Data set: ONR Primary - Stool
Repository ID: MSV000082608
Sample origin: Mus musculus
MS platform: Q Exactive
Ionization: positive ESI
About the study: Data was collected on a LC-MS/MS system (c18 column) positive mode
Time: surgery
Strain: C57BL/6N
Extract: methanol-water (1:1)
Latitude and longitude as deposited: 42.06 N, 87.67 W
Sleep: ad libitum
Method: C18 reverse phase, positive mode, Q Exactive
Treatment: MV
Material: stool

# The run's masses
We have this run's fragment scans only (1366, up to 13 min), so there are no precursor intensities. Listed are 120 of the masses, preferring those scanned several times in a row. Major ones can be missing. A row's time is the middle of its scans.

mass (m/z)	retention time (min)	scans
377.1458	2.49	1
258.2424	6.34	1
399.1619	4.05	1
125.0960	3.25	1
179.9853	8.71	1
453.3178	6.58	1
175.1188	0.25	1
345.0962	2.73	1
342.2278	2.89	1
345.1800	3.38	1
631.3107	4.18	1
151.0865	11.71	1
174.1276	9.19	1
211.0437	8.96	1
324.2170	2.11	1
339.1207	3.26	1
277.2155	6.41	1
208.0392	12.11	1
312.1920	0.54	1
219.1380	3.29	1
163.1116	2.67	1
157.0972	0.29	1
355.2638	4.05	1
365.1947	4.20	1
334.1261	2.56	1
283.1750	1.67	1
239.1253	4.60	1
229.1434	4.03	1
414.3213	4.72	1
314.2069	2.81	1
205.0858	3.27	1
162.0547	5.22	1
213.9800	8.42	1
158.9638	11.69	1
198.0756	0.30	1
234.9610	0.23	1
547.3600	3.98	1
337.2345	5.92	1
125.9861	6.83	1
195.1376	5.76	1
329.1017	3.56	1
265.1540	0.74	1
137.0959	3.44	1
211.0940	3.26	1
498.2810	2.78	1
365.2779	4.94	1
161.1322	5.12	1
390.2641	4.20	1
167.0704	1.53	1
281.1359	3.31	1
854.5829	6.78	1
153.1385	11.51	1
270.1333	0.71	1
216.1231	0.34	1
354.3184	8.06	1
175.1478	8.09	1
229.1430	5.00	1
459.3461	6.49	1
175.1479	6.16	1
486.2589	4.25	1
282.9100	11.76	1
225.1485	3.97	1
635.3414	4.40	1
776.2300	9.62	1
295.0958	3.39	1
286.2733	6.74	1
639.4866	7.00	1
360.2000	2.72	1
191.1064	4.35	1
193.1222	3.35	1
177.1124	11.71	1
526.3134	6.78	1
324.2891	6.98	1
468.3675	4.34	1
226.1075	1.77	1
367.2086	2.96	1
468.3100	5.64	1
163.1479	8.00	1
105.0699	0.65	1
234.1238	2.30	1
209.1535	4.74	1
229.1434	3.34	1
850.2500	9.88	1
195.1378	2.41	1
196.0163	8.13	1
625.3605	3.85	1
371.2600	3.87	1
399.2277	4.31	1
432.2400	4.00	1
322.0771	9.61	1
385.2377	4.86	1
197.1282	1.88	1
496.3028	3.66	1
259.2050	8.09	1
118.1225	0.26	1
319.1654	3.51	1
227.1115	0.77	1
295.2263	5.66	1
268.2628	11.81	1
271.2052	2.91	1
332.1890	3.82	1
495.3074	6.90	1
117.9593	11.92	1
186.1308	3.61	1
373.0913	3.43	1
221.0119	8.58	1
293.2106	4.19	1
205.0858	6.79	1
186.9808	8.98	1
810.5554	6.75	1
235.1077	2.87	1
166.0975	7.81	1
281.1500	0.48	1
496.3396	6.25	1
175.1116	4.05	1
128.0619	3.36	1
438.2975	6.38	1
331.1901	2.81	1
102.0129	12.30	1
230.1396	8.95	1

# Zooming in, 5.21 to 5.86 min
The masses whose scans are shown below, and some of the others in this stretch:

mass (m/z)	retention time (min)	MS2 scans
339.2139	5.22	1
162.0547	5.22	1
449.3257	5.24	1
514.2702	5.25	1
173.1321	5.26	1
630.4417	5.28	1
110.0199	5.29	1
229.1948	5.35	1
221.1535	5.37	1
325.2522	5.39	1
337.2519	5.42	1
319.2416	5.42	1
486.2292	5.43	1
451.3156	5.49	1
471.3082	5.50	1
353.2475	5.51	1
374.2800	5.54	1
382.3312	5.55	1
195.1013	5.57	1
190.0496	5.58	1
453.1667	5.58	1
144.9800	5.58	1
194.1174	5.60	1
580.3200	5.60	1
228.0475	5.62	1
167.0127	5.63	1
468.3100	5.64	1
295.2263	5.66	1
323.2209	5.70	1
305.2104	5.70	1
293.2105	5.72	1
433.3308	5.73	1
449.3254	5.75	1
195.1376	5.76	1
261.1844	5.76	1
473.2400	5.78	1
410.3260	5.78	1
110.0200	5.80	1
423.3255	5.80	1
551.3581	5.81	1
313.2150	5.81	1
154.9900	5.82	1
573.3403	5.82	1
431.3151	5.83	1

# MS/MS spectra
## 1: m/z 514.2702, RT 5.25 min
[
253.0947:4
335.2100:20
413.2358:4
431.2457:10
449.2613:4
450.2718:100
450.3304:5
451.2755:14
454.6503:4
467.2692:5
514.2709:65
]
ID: Candidate ion formulas, none certain: C26H41N3NaO4S+, score 0.08.

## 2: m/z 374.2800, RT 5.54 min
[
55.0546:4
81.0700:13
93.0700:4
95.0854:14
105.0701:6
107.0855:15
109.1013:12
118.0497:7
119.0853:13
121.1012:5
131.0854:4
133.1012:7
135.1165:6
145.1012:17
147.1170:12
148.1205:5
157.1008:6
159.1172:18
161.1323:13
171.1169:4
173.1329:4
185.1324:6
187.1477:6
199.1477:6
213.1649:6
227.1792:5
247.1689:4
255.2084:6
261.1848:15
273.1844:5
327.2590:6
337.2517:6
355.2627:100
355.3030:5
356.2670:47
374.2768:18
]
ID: Fragments with one fitting formula: 161.1323 C12H17+, 159.1172 C12H15+, 157.1008 C12H13+, 147.1170 C11H15+, 145.1012 C11H13+, 135.1165 C10H15+, 133.1012 C10H13+, 121.1012 C9H13+, 119.0853 C9H11+, 118.0497 C4H8NO3+, 109.1013 C8H13+, 107.0855 C8H11+, 105.0701 C8H9+, 95.0854 C7H11+, 81.0700 C6H9+.

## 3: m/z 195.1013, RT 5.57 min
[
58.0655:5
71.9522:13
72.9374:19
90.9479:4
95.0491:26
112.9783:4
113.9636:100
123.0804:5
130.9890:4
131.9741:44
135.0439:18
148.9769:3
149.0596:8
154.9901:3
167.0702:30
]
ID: Ion C11H15O3+, likely [M+H]+ of C11H14O3; structure open. Some main peaks are unassigned, so the spectrum may be mixed.

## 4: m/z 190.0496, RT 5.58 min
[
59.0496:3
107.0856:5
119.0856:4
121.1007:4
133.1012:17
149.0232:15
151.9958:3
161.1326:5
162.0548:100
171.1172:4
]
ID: Tentatively Kynurenic acid, O=C(O)c1cc(=O)c2ccccc2[nH]1 (C10H7NO3, [M+H]+). A better scan would help confirm this.
Peak formulas, by exact mass:
  162.0548 = C9H8NO2+
  149.0232 = C8H5O3+
Chance of each structure for C10H7NO3 [M+H]+:
  Kynurenic acid, O=C(O)c1cc(=O)c2ccccc2[nH]1, p=52%
  something else, p=48%

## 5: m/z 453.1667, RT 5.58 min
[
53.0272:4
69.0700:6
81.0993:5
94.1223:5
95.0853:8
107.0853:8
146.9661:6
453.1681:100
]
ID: Tentative composition C24H30KO6+. A better scan would help confirm this.
Peak formulas, by exact mass:
  453.1681 = precursor
  107.0853 = C8H11+
  95.0853 = C7H11+
  69.0700 = C5H9+

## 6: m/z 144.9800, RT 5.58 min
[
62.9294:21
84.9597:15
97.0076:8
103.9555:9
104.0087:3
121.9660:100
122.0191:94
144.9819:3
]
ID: Likely inorganic or metal-containing ion.

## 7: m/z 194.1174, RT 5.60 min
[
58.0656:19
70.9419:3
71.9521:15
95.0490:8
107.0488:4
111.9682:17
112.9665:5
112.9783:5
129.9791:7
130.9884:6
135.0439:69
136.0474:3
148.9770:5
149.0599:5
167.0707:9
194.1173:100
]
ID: Ion C11H16NO2+, likely [M]+ of C11H16NO2; structure open.
Peak formulas, by exact mass:
  194.1173 = precursor
  149.0599 = C9H9O2+
  135.0439 = C8H7O2+
  107.0488 = C7H7O+
  95.0490 = C6H7O+
  58.0656 = C3H8N+
Chance of each structure for C11H16NO2 [M]+:
  (4-carboxyphenyl)methyl-trimethylazanium, C[N+](C)(C)Cc1ccc(C(=O)O)cc1, p=48%
  (3-carboxyphenyl)methyl-trimethylazanium, C[N+](C)(C)Cc1cccc(C(=O)O)c1, p=3%
  something else, p=49%

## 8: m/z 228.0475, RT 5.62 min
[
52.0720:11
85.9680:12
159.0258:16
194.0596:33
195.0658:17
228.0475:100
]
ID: Ion C13H10NOS+, likely [M+H]+ of C13H9NOS; structure open.
Peak formulas, by exact mass:
  228.0475 = precursor
  194.0596 = C13H8NO+
  159.0258 = C10H7S+
Chance of each structure for C13H9NOS [M+H]+:
  2-(1,3-benzothiazol-2-yl)phenol, Oc1ccccc1-c1nc2ccccc2s1, p=15%
  Nc1ccc2c(c1)C(=O)c1cccc(S)c1-2 (in silico), p=9%
  something else, p=76%

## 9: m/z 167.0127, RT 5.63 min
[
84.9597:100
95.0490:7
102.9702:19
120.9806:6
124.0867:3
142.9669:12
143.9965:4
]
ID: Likely inorganic or metal-containing ion.

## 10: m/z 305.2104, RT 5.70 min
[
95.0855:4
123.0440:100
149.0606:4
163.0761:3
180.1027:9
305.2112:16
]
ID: Tentative composition C19H29O3+.
Peak formulas, by exact mass:
  305.2112 = precursor
  123.0440 = C7H7O2+
  95.0855 = C7H11+

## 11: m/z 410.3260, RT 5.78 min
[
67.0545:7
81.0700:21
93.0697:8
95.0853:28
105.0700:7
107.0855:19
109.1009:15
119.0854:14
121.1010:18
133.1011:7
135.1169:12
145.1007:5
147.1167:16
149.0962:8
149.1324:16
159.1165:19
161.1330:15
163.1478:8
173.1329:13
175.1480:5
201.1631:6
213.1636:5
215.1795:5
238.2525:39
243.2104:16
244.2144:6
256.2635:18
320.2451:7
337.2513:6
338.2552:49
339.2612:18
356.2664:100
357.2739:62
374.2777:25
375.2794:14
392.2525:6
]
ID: Composition C24H44NO4+; not identified further.

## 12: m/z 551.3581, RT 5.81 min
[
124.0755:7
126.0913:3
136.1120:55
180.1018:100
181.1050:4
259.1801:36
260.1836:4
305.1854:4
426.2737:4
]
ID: Fragments with one fitting formula: 136.1120 C9H14N+, 124.0755 C7H10NO+. Candidate ion formulas, none certain: C32H47N4O4+, score 0.11.

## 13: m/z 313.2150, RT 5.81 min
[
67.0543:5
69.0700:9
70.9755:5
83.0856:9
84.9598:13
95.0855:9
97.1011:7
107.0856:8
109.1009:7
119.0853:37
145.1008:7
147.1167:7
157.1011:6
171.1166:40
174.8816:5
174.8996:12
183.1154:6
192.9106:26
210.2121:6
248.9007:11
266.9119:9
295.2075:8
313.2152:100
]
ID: Tentative composition C21H29O2+.
Peak formulas, by exact mass:
  313.2152 = precursor
  171.1166 = C13H15+
  157.1011 = C12H13+
  147.1167 = C11H15+
  145.1008 = C11H13+
  119.0853 = C9H11+
  109.1009 = C8H13+
  107.0856 = C8H11+
  97.1011 = C7H13+
  95.0855 = C7H11+
  83.0856 = C6H11+
  69.0700 = C5H9+
  67.0543 = C5H7+

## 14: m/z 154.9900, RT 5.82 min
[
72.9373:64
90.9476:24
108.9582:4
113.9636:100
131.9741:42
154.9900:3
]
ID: Likely inorganic or metal-containing ion.

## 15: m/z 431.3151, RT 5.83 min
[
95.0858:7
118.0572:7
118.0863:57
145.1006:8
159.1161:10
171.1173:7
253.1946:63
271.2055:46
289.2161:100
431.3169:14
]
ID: Ion C27H43O4+, likely [M+H]+ of C27H42O4; structure open.
Peak formulas, by exact mass:
  431.3169 = precursor
  289.2161 = C19H29O2+
  271.2055 = C19H27O+
  253.1946 = C19H25+
  171.1173 = C13H15+
  159.1161 = C12H15+
  145.1006 = C11H13+
  95.0858 = C7H11+
Chance of each structure for C27H42O4 [M+H]+:
  1beta-Hydroxycrabbogenin, C=C1CCC2(OC1)OC1CC3C4CCC5CC(O)CC(O)C5(C)C4CCC3(C)C1C2C, p=15%
  something else, p=85%

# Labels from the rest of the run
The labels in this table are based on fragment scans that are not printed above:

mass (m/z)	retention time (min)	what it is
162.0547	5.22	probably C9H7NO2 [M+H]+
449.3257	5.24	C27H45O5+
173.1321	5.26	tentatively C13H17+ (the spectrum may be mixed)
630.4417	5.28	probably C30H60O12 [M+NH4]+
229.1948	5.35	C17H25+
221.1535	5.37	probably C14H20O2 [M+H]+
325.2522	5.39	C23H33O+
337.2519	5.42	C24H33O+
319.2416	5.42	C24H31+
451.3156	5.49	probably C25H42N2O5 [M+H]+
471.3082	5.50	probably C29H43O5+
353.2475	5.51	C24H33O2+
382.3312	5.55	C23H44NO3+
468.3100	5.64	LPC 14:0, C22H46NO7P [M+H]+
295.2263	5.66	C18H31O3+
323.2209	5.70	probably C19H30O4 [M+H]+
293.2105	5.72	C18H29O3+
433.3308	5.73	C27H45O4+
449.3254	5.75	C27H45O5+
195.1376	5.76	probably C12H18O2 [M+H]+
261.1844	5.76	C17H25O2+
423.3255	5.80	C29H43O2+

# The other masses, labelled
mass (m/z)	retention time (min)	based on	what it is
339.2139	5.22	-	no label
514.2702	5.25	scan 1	no label
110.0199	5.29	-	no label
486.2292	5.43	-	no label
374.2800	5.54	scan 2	no label
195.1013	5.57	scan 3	probably C11H14O3 [M+H]+ (the spectrum may be mixed)
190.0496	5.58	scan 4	tentatively Kynurenic acid, C10H7NO3 [M+H]+
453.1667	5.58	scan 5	tentatively C24H30KO6+
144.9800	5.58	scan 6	probably an inorganic or metal-containing ion
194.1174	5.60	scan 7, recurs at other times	probably C11H16NO2 [M]+ (perhaps background, or a peak's tail)
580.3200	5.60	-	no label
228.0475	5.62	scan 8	probably C13H9NOS [M+H]+
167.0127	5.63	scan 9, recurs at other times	probably an inorganic or metal-containing ion (perhaps background, or a peak's tail)
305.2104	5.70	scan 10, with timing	probably [M+H-H2O]+ of the molecule that gives 323.2209 (C19H30O4)
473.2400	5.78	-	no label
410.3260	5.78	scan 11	probably C24H44NO4+
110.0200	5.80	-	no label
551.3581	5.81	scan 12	no label
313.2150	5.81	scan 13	tentatively C21H29O2+
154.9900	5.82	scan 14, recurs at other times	probably an inorganic or metal-containing ion (perhaps background, or a peak's tail)
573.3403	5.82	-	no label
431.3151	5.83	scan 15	probably C27H42O4 [M+H]+

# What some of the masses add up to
- At 5.70 min, 2 masses probably come from one molecule, C19H30O4: 323.2209 [M+H]+ and 305.2104 [M+H-H2O]+.